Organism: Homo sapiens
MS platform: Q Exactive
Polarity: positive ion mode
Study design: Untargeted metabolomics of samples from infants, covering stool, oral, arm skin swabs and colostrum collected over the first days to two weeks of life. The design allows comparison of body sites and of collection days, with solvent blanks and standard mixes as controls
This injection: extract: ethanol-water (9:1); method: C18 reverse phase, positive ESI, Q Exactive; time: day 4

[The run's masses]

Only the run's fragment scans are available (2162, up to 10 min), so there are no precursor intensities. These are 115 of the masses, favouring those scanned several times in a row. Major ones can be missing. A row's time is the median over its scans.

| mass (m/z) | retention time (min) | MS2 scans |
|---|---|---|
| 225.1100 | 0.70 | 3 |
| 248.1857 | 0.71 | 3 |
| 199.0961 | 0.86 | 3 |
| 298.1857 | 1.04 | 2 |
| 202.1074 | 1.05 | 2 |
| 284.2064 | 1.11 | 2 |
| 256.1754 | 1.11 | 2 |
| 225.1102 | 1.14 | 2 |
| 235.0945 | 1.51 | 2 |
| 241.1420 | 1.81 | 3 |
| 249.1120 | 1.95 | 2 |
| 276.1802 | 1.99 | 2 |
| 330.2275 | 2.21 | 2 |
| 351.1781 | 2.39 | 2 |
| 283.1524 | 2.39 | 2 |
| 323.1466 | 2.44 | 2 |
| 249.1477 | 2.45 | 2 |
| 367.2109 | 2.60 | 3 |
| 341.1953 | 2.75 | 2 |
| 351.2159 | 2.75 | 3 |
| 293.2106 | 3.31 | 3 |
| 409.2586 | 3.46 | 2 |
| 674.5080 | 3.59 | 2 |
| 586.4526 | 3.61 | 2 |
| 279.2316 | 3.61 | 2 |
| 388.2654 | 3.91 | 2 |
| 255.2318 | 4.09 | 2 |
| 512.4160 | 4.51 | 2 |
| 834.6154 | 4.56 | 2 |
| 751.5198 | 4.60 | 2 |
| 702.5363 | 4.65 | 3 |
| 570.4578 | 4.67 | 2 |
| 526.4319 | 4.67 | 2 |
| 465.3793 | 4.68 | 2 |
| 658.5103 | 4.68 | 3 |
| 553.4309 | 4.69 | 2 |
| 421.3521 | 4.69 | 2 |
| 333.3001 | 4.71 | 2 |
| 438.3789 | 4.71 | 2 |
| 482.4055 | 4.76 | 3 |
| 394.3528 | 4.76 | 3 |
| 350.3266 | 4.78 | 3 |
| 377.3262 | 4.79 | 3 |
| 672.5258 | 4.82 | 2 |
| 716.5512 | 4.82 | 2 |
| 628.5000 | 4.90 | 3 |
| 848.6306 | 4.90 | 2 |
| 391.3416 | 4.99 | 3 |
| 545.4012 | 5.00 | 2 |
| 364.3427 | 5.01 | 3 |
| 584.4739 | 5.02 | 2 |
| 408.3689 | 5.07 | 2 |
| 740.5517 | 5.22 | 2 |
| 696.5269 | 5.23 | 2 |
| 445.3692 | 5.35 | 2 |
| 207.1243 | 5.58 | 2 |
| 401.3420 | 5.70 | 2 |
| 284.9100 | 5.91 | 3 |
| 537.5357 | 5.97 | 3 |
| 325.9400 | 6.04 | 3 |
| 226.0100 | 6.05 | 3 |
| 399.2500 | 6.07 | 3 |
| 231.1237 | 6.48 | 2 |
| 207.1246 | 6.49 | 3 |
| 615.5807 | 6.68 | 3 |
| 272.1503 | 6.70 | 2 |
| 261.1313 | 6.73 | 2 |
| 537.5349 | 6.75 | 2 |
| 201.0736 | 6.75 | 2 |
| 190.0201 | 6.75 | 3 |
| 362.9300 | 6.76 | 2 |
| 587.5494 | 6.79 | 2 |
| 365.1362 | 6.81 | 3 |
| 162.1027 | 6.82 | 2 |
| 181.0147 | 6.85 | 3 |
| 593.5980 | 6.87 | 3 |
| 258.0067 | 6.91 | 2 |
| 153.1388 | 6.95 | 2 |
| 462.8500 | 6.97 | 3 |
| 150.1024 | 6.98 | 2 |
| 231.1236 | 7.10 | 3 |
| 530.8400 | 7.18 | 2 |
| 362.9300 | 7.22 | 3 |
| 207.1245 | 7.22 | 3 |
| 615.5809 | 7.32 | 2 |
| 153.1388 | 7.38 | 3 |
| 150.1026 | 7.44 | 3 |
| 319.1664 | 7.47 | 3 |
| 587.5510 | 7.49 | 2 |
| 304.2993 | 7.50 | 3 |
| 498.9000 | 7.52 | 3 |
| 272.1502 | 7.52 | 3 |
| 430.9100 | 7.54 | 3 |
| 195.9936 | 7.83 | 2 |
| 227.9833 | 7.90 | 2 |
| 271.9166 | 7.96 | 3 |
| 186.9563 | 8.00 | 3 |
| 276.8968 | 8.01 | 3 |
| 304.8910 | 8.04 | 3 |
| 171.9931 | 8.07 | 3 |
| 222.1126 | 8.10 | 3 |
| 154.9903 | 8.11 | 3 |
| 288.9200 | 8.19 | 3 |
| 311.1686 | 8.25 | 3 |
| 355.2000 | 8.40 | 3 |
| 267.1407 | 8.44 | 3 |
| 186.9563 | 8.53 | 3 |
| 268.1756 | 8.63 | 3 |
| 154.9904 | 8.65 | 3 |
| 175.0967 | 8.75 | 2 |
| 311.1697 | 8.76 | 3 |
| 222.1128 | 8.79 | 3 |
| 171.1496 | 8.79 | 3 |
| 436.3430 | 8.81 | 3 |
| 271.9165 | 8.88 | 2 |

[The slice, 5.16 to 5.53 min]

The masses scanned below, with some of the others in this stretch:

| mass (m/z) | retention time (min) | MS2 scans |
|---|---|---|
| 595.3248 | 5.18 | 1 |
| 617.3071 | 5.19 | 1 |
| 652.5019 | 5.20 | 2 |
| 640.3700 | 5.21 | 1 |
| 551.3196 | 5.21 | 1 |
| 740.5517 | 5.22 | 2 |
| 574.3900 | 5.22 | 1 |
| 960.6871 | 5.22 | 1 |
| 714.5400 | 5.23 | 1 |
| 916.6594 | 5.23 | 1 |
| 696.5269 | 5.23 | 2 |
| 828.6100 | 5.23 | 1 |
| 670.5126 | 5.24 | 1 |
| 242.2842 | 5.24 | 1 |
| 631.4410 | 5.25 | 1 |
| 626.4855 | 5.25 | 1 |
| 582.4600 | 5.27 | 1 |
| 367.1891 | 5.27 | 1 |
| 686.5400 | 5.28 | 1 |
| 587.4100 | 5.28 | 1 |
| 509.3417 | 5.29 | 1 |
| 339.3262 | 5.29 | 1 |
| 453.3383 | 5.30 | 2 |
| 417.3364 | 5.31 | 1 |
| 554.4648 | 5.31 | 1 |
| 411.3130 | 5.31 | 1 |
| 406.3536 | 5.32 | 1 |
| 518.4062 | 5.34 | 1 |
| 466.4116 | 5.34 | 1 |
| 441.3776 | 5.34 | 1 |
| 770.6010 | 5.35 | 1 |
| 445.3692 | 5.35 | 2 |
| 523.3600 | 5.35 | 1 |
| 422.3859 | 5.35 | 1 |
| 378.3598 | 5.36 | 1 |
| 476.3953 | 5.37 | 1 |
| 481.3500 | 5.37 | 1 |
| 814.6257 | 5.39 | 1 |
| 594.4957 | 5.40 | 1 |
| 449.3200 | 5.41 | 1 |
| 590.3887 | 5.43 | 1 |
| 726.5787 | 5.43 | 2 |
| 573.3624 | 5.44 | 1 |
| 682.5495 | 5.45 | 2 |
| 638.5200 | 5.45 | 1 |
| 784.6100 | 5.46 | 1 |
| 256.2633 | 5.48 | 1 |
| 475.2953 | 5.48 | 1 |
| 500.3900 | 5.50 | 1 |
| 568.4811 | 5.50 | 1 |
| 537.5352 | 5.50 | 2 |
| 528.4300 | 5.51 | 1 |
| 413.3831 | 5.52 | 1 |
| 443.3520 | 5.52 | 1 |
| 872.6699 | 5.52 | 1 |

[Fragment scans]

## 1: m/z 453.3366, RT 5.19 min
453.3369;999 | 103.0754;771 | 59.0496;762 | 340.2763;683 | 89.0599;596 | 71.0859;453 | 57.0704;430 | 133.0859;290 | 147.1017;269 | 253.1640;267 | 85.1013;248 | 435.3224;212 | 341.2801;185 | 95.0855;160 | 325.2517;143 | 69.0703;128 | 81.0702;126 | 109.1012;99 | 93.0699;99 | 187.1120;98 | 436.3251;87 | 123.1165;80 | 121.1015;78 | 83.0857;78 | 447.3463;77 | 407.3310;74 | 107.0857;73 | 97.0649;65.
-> The ion is C30H45O3+. This scan alone may not settle the call. Confidence 0.94.
Assigned peaks: 57.0704 = C4H9+; 59.0496 = C3H7O+; 69.0703 = C5H9+; 71.0859 = C5H11+; 81.0702 = C6H9+; 83.0857 = C6H11+; 85.1013 = C6H13+; 93.0699 = C7H9+; 95.0855 = C7H11+; 97.0649 = C6H9O+; 103.0754 = C5H11O2+; 107.0857 = C8H11+; 109.1012 = C8H13+; 121.1015 = C9H13+; 123.1165 = C9H15+; 147.1017 = C7H15O3+; 187.1120 = C13H15O+; 325.2517 = C23H33O+; 340.2763 = C24H36O+•; 407.3310 = C29H43O+; 453.3369 = C30H45O3+ precursor

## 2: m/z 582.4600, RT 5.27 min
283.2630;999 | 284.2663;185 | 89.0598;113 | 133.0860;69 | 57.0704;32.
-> Likely CCCCCCCCCCCCCCCC(=O)OCCOCCOCCOCCOCCOCCOCCO or a close isomer (C30H60O9, [M+NH4]+). Confidence 0.71.
Assigned peaks: 89.0598 = C4H9O2+; 133.0860 = C6H13O3+; 283.2630 = C18H35O2+

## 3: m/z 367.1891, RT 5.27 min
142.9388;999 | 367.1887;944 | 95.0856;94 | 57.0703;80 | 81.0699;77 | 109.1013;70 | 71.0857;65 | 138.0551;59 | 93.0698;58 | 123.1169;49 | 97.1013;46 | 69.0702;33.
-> Tentative composition C16H32O7P+. The call may need more than this one scan.

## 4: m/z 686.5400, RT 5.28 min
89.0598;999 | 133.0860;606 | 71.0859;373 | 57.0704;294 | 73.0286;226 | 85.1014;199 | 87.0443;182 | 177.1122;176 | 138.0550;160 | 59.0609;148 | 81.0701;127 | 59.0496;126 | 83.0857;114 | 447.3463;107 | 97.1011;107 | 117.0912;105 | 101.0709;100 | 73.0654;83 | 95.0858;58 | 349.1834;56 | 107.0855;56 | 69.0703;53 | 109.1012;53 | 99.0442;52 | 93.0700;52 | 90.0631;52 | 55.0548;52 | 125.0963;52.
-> [M+NH4]+ of C35H72O11; a weak lead is CCCCCCCCCCCCCCCOCCOCCOCCOCCOCCOCCOCCOCCOCCOCCO or something close to it. Confidence 0.52. Class: Organooxygen compounds.
Chance of each structure for C35H72O11 [M+NH4]+: CCCCCCCCCCCCCCCOCCOCCOCCOCCOCCOCCOCCOCCOCCOCCO, p=0.40; something else, p=0.60
Assigned peaks: 55.0548 = C4H7+; 57.0704 = C4H9+; 59.0496 = C3H7O+; 69.0703 = C5H9+; 71.0859 = C5H11+; 73.0286 = C3H5O2+; 73.0654 = C4H9O+; 81.0701 = C6H9+; 83.0857 = C6H11+; 85.1014 = C6H13+; 87.0443 = C4H7O2+; 89.0598 = C4H9O2+; 93.0700 = C7H9+; 95.0858 = C7H11+; 97.1011 = C7H13+; 99.0442 = C5H7O2+; 107.0855 = C8H11+; 109.1012 = C8H13+; 117.0912 = C6H13O2+; 125.0963 = C8H13O+; 133.0860 = C6H13O3+; 177.1122 = C8H17O4+

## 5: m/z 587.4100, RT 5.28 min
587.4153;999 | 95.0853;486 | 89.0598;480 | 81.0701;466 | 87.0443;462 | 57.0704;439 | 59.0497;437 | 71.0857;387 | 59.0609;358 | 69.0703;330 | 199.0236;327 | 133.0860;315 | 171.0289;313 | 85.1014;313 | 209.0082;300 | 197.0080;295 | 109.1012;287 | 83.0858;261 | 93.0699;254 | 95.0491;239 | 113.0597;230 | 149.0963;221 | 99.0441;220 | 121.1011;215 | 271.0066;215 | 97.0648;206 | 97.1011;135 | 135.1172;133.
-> [M+Na]+ of C30H60O9; a weak lead is CCCCCCCCCCCCCCCC(=O)OCCOCCOCCOCCOCCOCCOCCO or something close to it. Another ion of the same compound would help confirm this. Confidence 0.63.
Assigned peaks: 57.0704 = C4H9+; 59.0497 = C3H7O+; 69.0703 = C5H9+; 71.0857 = C5H11+; 81.0701 = C6H9+; 83.0858 = C6H11+; 85.1014 = C6H13+; 87.0443 = C4H7O2+; 89.0598 = C4H9O2+; 93.0699 = C7H9+; 95.0491 = C6H7O+; 95.0853 = C7H11+; 97.0648 = C6H9O+; 97.1011 = C7H13+; 99.0441 = C5H7O2+; 109.1012 = C8H13+; 113.0597 = C6H9O2+; 121.1011 = C9H13+; 133.0860 = C6H13O3+; 135.1172 = C10H15+; 149.0963 = C10H13O+; 171.0289 = C7H7O5+; 587.4153 = C30H60NaO9+ precursor

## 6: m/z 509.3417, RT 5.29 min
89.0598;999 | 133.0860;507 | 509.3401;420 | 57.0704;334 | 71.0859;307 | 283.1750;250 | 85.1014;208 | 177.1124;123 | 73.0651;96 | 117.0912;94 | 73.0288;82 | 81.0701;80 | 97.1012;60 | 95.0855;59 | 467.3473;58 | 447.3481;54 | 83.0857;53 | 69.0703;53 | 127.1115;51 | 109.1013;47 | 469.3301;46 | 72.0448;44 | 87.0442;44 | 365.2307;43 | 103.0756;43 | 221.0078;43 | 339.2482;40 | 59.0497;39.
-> Tentative composition C27H50NaO7+.
Assigned peaks: 57.0704 = C4H9+; 69.0703 = C5H9+; 71.0859 = C5H11+; 73.0288 = C3H5O2+; 73.0651 = C4H9O+; 81.0701 = C6H9+; 83.0857 = C6H11+; 85.1014 = C6H13+; 87.0442 = C4H7O2+; 95.0855 = C7H11+; 97.1012 = C7H13+; 103.0756 = C5H11O2+; 109.1013 = C8H13+; 117.0912 = C6H13O2+; 127.1115 = C8H15O+; 283.1750 = C12H27O7+; 365.2307 = C19H34NaO5+; 509.3401 = C27H50NaO7+ precursor

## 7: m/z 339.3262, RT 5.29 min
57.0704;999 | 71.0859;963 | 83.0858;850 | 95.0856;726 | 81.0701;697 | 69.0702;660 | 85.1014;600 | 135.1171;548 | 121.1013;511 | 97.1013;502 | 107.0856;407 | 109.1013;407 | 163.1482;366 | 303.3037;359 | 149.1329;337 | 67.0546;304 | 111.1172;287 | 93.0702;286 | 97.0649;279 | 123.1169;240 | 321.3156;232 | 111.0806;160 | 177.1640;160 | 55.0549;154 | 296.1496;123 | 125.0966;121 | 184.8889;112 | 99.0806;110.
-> Likely formula C22H44O3 ([M+H-H2O]+, ion C22H43O2+). Confidence 0.83. Class: Fatty Acyls.
Assigned peaks: 55.0549 = C4H7+; 57.0704 = C4H9+; 67.0546 = C5H7+; 69.0702 = C5H9+; 71.0859 = C5H11+; 81.0701 = C6H9+; 83.0858 = C6H11+; 85.1014 = C6H13+; 93.0702 = C7H9+; 95.0856 = C7H11+; 97.0649 = C6H9O+; 97.1013 = C7H13+; 99.0806 = C6H11O+; 107.0856 = C8H11+; 109.1013 = C8H13+; 111.0806 = C7H11O+; 111.1172 = C8H15+; 121.1013 = C9H13+; 123.1169 = C9H15+; 125.0966 = C8H13O+; 135.1171 = C10H15+; 149.1329 = C11H17+; 163.1482 = C12H19+; 177.1640 = C13H21+; 303.3037 = C22H39+; 321.3156 = C22H41O+

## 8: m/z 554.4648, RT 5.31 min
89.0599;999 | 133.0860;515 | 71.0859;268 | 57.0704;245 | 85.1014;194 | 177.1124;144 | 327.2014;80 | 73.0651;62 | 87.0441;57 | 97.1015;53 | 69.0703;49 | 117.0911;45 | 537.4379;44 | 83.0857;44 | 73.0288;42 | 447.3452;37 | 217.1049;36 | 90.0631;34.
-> [M+NH4]+ of C29H60O8; a weak lead is CCCCCCCCCCCCCCCOCCOCCOCCOCCOCCOCCOCCO or something close to it. Confidence 0.64. Class: Organooxygen compounds.
Assigned peaks: 57.0704 = C4H9+; 69.0703 = C5H9+; 71.0859 = C5H11+; 73.0288 = C3H5O2+; 73.0651 = C4H9O+; 83.0857 = C6H11+; 85.1014 = C6H13+; 87.0441 = C4H7O2+; 97.1015 = C7H13+; 117.0911 = C6H13O2+; 327.2014 = C14H31O8+; 537.4379 = C29H61O8+

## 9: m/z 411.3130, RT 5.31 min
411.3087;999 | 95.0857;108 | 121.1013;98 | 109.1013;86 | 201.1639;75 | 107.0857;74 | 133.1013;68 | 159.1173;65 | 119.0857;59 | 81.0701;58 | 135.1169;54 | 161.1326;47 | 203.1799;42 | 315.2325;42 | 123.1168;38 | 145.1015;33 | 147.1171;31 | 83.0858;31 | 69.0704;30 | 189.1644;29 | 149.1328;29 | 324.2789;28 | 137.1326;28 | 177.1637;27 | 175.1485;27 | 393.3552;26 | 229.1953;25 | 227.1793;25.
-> Tentative composition C24H43O5+. This scan alone may not settle the call. Confidence 0.76.
Chance of each structure for C24H42O5 [M+H]+: CC(CCC(=O)O)C1CCCC2C(O)CC3CC(O)CCC3(C)C2CCC1(C)O, p=0.10; CC(C(=O)O)C1CCC(C)(CCC2(C)C(C)CCC3C(C)(C)CCCC32O)OO1, p=0.08; something else, p=0.82
Assigned peaks: 69.0704 = C5H9+; 81.0701 = C6H9+; 83.0858 = C6H11+; 95.0857 = C7H11+; 107.0857 = C8H11+; 109.1013 = C8H13+; 119.0857 = C9H11+; 121.1013 = C9H13+; 123.1168 = C9H15+; 133.1013 = C10H13+; 135.1169 = C10H15+; 137.1326 = C10H17+; 145.1015 = C11H13+; 147.1171 = C11H15+; 149.1328 = C11H17+; 159.1173 = C12H15+; 161.1326 = C12H17+; 175.1485 = C13H19+; 177.1637 = C13H21+; 189.1644 = C14H21+; 201.1639 = C15H21+; 203.1799 = C15H23+; 315.2325 = C21H31O2+; 411.3087 = C24H43O5+ precursor

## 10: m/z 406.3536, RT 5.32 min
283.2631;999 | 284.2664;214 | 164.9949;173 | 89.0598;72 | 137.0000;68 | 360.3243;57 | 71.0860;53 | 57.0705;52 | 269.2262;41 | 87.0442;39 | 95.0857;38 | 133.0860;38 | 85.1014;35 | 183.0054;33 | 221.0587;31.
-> Likely formula C22H44O5 ([M+NH4]+, ion C22H48NO5+). Much of the strong signal is not assigned to this ion.

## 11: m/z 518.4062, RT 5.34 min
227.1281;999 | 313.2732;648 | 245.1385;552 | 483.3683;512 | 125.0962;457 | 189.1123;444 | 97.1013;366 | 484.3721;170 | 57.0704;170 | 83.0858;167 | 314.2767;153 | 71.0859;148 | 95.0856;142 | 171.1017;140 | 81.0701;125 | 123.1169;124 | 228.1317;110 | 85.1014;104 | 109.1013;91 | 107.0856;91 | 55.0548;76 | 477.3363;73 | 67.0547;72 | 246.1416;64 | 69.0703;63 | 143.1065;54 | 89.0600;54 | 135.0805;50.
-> Tentative composition C28H56NO7+.
Assigned peaks: 55.0548 = C4H7+; 57.0704 = C4H9+; 67.0547 = C5H7+; 69.0703 = C5H9+; 71.0859 = C5H11+; 81.0701 = C6H9+; 83.0858 = C6H11+; 85.1014 = C6H13+; 95.0856 = C7H11+; 97.1013 = C7H13+; 107.0856 = C8H11+; 109.1013 = C8H13+; 123.1169 = C9H15+; 125.0962 = C8H13O+; 135.0805 = C9H11O+; 143.1065 = C8H15O2+; 171.1017 = C9H15O3+; 189.1123 = C9H17O4+; 227.1281 = C12H19O4+; 245.1385 = C12H21O5+; 313.2732 = C19H37O3+; 483.3683 = C28H51O6+

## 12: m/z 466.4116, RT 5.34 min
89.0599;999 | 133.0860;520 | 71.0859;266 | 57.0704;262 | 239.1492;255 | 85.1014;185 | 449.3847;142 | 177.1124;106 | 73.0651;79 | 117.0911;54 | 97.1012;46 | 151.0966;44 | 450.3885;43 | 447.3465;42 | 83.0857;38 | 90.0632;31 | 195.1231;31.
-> [M+NH4]+ of C25H52O6; a weak lead is CCCCCCCCCCCCCCCOCCOCCOCCOCCOCCO or something close to it. Confidence 0.55. Class: Organooxygen compounds.
Assigned peaks: 57.0704 = C4H9+; 71.0859 = C5H11+; 73.0651 = C4H9O+; 85.1014 = C6H13+; 97.1012 = C7H13+; 117.0911 = C6H13O2+; 151.0966 = C6H15O4+; 239.1492 = C10H23O6+; 449.3847 = C25H53O6+

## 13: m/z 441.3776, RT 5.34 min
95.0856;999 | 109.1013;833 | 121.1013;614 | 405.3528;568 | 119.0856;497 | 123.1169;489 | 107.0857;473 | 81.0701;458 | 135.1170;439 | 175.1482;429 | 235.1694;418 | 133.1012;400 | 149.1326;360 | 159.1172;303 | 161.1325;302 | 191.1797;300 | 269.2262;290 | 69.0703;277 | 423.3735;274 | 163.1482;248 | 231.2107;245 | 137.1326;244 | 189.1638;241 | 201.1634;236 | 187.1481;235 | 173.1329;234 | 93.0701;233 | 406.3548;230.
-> Low-mass fragments fit 173.1329 C13H17+, 163.1482 C12H19+, 161.1325 C12H17+, 159.1172 C12H15+, 149.1326 C11H17+, 137.1326 C10H17+, 135.1170 C10H15+, 133.1012 C10H13+, 123.1169 C9H15+, 121.1013 C9H13+, 119.0856 C9H11+, 109.1013 C8H13+, 107.0857 C8H11+, 95.0856 C7H11+, 93.0701 C7H9+, 81.0701 C6H9+, 69.0703 C5H9+. Ranked ion formulas (unconfirmed): C27H53O2S+ 0.13. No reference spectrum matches.

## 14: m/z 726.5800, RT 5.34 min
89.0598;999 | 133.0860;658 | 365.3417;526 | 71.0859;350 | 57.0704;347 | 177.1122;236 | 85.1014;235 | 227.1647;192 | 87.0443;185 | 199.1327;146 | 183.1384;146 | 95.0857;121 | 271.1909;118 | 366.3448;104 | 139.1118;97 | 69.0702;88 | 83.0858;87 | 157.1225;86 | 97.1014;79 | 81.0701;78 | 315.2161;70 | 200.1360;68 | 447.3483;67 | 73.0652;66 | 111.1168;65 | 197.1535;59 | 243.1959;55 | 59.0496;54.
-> Low-mass fragments fit 111.1168 C8H15+, 97.1014 C7H13+, 95.0857 C7H11+, 89.0598 C4H9O2+, 87.0443 C4H7O2+, 85.1014 C6H13+, 83.0858 C6H11+, 81.0701 C6H9+, 73.0652 C4H9O+, 71.0859 C5H11+, 69.0702 C5H9+, 59.0496 C3H7O+, 57.0704 C4H9+. No formula scored well. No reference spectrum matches.

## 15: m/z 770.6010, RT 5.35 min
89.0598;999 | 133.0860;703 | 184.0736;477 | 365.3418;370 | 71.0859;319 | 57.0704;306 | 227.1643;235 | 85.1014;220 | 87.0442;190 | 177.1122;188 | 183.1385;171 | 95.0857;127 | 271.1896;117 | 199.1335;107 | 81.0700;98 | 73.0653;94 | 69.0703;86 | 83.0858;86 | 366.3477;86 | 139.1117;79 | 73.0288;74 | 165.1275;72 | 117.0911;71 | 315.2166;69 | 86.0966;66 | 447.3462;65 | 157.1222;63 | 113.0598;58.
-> Low-mass fragments fit 95.0857 C7H11+, 89.0598 C4H9O2+, 87.0442 C4H7O2+, 86.0966 C5H12N+, 85.1014 C6H13+, 83.0858 C6H11+, 81.0700 C6H9+, 73.0653 C4H9O+, 73.0288 C3H5O2+, 71.0859 C5H11+, 69.0703 C5H9+, 57.0704 C4H9+. No formula scored well. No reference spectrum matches.

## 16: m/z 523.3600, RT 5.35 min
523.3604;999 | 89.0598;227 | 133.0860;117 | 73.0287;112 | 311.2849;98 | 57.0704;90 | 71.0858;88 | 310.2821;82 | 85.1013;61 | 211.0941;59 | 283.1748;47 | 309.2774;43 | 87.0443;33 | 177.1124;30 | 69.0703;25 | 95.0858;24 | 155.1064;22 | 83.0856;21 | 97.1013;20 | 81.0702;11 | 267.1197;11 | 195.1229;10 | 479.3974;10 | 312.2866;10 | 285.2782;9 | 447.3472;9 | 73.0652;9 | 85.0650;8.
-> Tentative composition C28H52NaO7+.
Assigned peaks: 57.0704 = C4H9+; 69.0703 = C5H9+; 71.0858 = C5H11+; 73.0287 = C3H5O2+; 81.0702 = C6H9+; 83.0856 = C6H11+; 85.1013 = C6H13+; 87.0443 = C4H7O2+; 95.0858 = C7H11+; 97.1013 = C7H13+; 155.1064 = C9H15O2+; 195.1229 = C8H19O5+; 211.0941 = C9H16NaO4+; 267.1197 = C12H20NaO5+; 283.1748 = C12H27O7+; 523.3604 = C28H52NaO7+ precursor

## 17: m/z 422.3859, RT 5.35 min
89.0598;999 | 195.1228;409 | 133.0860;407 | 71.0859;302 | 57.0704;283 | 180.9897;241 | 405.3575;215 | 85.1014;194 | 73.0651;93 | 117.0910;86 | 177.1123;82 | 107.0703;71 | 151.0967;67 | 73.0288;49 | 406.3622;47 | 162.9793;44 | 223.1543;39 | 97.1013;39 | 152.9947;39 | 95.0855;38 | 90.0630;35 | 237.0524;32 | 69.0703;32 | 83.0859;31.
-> [M+NH4]+ of C23H48O5; a weak lead is 2-[2-[2-(2-pentadecoxyethoxy)ethoxy]ethoxy]ethanol, CCCCCCCCCCCCCCCOCCOCCOCCOCCO or something close to it. Confidence 0.69. Class: Organooxygen compounds.
Assigned peaks: 57.0704 = C4H9+; 71.0859 = C5H11+; 73.0288 = C3H5O2+; 73.0651 = C4H9O+; 85.1014 = C6H13+; 107.0703 = C4H11O3+; 117.0910 = C6H13O2+; 151.0967 = C6H15O4+; 195.1228 = C8H19O5+; 405.3575 = C23H49O5+

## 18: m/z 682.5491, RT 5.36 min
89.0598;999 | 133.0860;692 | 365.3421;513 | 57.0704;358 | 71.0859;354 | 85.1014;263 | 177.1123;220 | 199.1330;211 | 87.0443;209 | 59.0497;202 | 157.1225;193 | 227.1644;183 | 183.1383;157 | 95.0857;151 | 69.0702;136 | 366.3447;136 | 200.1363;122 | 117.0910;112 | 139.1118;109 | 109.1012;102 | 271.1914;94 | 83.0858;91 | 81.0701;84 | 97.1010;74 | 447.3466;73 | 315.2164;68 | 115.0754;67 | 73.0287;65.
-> Tentative composition C36H76NO10+. Confidence 0.67.
Chance of each structure for C36H72O10 [M+NH4]+: CCCCCCCCC=CCCCCCCCCOCCOCCOCCOCCOCCOCCOCCOCCOCCO, p=0.10; something else, p=0.90
Assigned peaks: 57.0704 = C4H9+; 59.0497 = C3H7O+; 69.0702 = C5H9+; 71.0859 = C5H11+; 73.0287 = C3H5O2+; 81.0701 = C6H9+; 83.0858 = C6H11+; 85.1014 = C6H13+; 87.0443 = C4H7O2+; 95.0857 = C7H11+; 97.1010 = C7H13+; 109.1012 = C8H13+; 115.0754 = C6H11O2+; 117.0910 = C6H13O2+; 139.1118 = C9H15O+; 157.1225 = C9H17O2+; 183.1383 = C11H19O2+; 199.1330 = C11H19O3+; 227.1644 = C13H23O3+; 271.1914 = C15H27O4+; 315.2164 = C17H31O5+; 365.3421 = C24H45O2+

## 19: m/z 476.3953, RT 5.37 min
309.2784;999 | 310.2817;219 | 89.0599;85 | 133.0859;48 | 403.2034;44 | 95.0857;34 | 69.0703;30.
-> The ion is C26H54NO6+. Much of the strong signal is not assigned to this ion.

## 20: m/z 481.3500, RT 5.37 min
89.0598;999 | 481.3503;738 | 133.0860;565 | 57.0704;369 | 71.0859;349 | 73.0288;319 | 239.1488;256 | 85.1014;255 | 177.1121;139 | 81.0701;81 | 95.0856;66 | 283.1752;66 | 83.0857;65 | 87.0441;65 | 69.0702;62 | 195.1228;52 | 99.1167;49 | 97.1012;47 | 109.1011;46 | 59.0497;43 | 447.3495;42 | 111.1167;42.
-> Likely formula C26H50O6 ([M+Na]+, ion C26H50NaO6+). Another ion of the same compound would help confirm this. Confidence 0.79.
Assigned peaks: 57.0704 = C4H9+; 59.0497 = C3H7O+; 69.0702 = C5H9+; 71.0859 = C5H11+; 73.0288 = C3H5O2+; 81.0701 = C6H9+; 83.0857 = C6H11+; 85.1014 = C6H13+; 87.0441 = C4H7O2+; 95.0856 = C7H11+; 97.1012 = C7H13+; 99.1167 = C7H15+; 109.1011 = C8H13+; 111.1167 = C8H15+; 195.1228 = C8H19O5+; 239.1488 = C10H23O6+; 481.3503 = C26H50NaO6+ precursor

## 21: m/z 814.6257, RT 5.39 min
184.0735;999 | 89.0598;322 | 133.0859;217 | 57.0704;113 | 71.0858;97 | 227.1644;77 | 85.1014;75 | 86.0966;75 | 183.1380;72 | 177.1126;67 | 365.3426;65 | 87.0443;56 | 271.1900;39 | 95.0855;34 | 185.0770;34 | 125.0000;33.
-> Low-mass fragments fit 89.0598 C4H9O2+, 87.0443 C4H7O2+, 86.0966 C5H12N+, 85.1014 C6H13+, 71.0858 C5H11+, 57.0704 C4H9+. No formula scored well. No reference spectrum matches.

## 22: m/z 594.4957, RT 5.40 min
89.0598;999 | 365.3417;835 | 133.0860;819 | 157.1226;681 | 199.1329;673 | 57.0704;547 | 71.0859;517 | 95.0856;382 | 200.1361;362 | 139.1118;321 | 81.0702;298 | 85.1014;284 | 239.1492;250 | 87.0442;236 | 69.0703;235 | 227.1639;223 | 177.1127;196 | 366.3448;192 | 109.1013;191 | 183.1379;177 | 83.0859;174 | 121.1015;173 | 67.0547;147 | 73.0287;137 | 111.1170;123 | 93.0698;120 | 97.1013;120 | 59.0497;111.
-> Low-mass fragments fit 121.1015 C9H13+, 111.1170 C8H15+, 109.1013 C8H13+, 97.1013 C7H13+, 95.0856 C7H11+, 93.0698 C7H9+, 89.0598 C4H9O2+, 87.0442 C4H7O2+, 85.1014 C6H13+, 83.0859 C6H11+, 81.0702 C6H9+, 73.0287 C3H5O2+, 71.0859 C5H11+, 69.0703 C5H9+, 67.0547 C5H7+, 59.0497 C3H7O+, 57.0704 C4H9+. Ranked ion formulas (unconfirmed): C32H68NO8+ 0.31. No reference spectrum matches.

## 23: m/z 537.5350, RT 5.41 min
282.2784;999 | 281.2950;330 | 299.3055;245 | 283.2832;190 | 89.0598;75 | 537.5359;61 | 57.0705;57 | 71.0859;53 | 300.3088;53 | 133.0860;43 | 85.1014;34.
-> [M+H]+ of C34H68N2O2; a weak lead is N-[2-(hexadecanoylamino)ethyl]hexadecanamide, CCCCCCCCCCCCCCCC(=O)NCCNC(=O)CCCCCCCCCCCCCCC or something close to it. Confidence 0.67. Class: Fatty Acyls.
Assigned peaks: 57.0705 = C4H9+; 71.0859 = C5H11+; 281.2950 = C18H37N2+; 282.2784 = C18H36NO+; 299.3055 = C18H39N2O+; 537.5359 = C34H69N2O2+ precursor

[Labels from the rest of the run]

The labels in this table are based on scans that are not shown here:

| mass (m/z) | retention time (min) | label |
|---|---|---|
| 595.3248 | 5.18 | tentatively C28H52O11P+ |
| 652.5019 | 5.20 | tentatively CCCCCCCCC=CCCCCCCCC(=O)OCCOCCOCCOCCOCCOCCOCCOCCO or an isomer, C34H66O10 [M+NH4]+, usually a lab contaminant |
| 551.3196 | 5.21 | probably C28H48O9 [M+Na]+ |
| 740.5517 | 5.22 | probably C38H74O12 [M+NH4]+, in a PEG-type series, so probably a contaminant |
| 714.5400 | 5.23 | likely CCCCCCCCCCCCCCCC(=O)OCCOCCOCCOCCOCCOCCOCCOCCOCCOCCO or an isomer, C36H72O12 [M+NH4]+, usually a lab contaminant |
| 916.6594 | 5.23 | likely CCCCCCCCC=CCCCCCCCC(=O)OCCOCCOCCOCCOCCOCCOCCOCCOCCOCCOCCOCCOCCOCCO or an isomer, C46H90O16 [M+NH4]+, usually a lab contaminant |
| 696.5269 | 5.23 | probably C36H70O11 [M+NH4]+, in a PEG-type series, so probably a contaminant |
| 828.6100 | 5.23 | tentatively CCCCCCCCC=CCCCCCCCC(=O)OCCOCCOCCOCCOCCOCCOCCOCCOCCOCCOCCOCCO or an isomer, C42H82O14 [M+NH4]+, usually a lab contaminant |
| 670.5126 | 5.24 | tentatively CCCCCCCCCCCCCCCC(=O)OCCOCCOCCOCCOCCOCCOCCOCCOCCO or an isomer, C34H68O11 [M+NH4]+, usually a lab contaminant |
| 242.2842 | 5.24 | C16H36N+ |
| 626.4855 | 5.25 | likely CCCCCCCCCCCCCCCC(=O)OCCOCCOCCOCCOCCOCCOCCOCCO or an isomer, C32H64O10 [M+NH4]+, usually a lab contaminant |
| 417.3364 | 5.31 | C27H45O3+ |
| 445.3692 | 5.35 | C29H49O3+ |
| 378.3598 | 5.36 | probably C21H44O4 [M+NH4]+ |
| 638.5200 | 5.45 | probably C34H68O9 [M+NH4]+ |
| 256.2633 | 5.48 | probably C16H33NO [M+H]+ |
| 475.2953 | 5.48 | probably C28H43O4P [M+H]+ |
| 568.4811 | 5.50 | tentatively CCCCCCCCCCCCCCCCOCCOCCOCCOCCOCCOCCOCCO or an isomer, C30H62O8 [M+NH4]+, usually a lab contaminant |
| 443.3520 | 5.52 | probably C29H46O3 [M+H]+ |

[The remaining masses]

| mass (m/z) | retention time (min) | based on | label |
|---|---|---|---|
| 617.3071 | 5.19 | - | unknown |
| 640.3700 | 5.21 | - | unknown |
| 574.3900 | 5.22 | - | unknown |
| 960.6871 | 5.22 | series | probably an ethoxylated polymer, one of a series 44.026 Da apart in neutral mass |
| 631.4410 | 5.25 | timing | probably [M+Na]+ of the molecule that gives 626.4855 (C32H64O10), usually a lab contaminant |
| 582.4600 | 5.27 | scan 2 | likely CCCCCCCCCCCCCCCC(=O)OCCOCCOCCOCCOCCOCCOCCO or an isomer, C30H60O9 [M+NH4]+, usually a lab contaminant |
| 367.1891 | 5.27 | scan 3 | tentatively C16H32O7P+ |
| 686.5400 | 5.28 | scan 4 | tentatively CCCCCCCCCCCCCCCOCCOCCOCCOCCOCCOCCOCCOCCOCCOCCO or an isomer, C35H72O11 [M+NH4]+, usually a lab contaminant |
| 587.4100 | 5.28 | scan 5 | tentatively CCCCCCCCCCCCCCCC(=O)OCCOCCOCCOCCOCCOCCOCCO or an isomer, C30H60O9 [M+Na]+, usually a lab contaminant |
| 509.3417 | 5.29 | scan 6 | tentatively C27H50NaO7+ |
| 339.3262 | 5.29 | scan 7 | probably C22H44O3 [M+H-H2O]+ |
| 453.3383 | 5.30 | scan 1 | probably C30H45O3+ |
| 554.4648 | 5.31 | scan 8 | tentatively CCCCCCCCCCCCCCCOCCOCCOCCOCCOCCOCCOCCO or an isomer, C29H60O8 [M+NH4]+, usually a lab contaminant |
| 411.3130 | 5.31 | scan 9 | tentatively C24H43O5+ |
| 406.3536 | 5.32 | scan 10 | probably C22H44O5 [M+NH4]+ (the spectrum may be mixed) |
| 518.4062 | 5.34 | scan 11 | tentatively C28H56NO7+ |
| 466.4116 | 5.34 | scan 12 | tentatively CCCCCCCCCCCCCCCOCCOCCOCCOCCOCCO or an isomer, C25H52O6 [M+NH4]+, usually a lab contaminant |
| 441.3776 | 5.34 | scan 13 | unknown |
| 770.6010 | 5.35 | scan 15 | unknown |
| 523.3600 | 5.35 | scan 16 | tentatively C28H52NaO7+ |
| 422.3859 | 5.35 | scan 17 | tentatively 2-[2-[2-(2-pentadecoxyethoxy)ethoxy]ethoxy]ethanol or an isomer, C23H48O5 [M+NH4]+, usually a lab contaminant |
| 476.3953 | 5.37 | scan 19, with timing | probably [M+NH4]+ of the molecule that gives 481.3500 (C26H50O6) |
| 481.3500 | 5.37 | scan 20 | probably C26H50O6 [M+Na]+ |
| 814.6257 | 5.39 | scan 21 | unknown |
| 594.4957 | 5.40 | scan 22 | unknown |
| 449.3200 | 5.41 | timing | probably [M+2Na-H]+ of the molecule that gives 422.3859 (C23H48O5), usually a lab contaminant |
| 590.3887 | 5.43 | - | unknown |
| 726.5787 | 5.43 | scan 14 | unknown |
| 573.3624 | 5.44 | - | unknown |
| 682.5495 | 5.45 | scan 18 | tentatively C36H76NO10+ |
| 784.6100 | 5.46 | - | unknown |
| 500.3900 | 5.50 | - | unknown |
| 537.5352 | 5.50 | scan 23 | tentatively N-[2-(hexadecanoylamino)ethyl]hexadecanamide or an isomer, C34H68N2O2 [M+H]+, usually a lab contaminant |
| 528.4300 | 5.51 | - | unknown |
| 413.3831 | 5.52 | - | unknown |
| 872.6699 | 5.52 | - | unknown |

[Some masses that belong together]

- At 5.25 min, 2 masses probably come from one molecule, likely CCCCCCCCCCCCCCCC(=O)OCCOCCOCCOCCOCCOCCOCCOCCO or an isomer (C32H64O10), usually a lab contaminant: 626.4855 [M+NH4]+ and 631.4410 [M+Na]+.
- At 5.35 min, 2 masses probably come from one molecule, tentatively 2-[2-[2-(2-pentadecoxyethoxy)ethoxy]ethoxy]ethanol or an isomer (C23H48O5), usually a lab contaminant: 422.3859 [M+NH4]+ and 449.3200 [M+2Na-H]+.
- At 5.37 min, 2 masses probably come from one molecule, C26H50O6: 481.3500 [M+Na]+ and 476.3953 [M+NH4]+.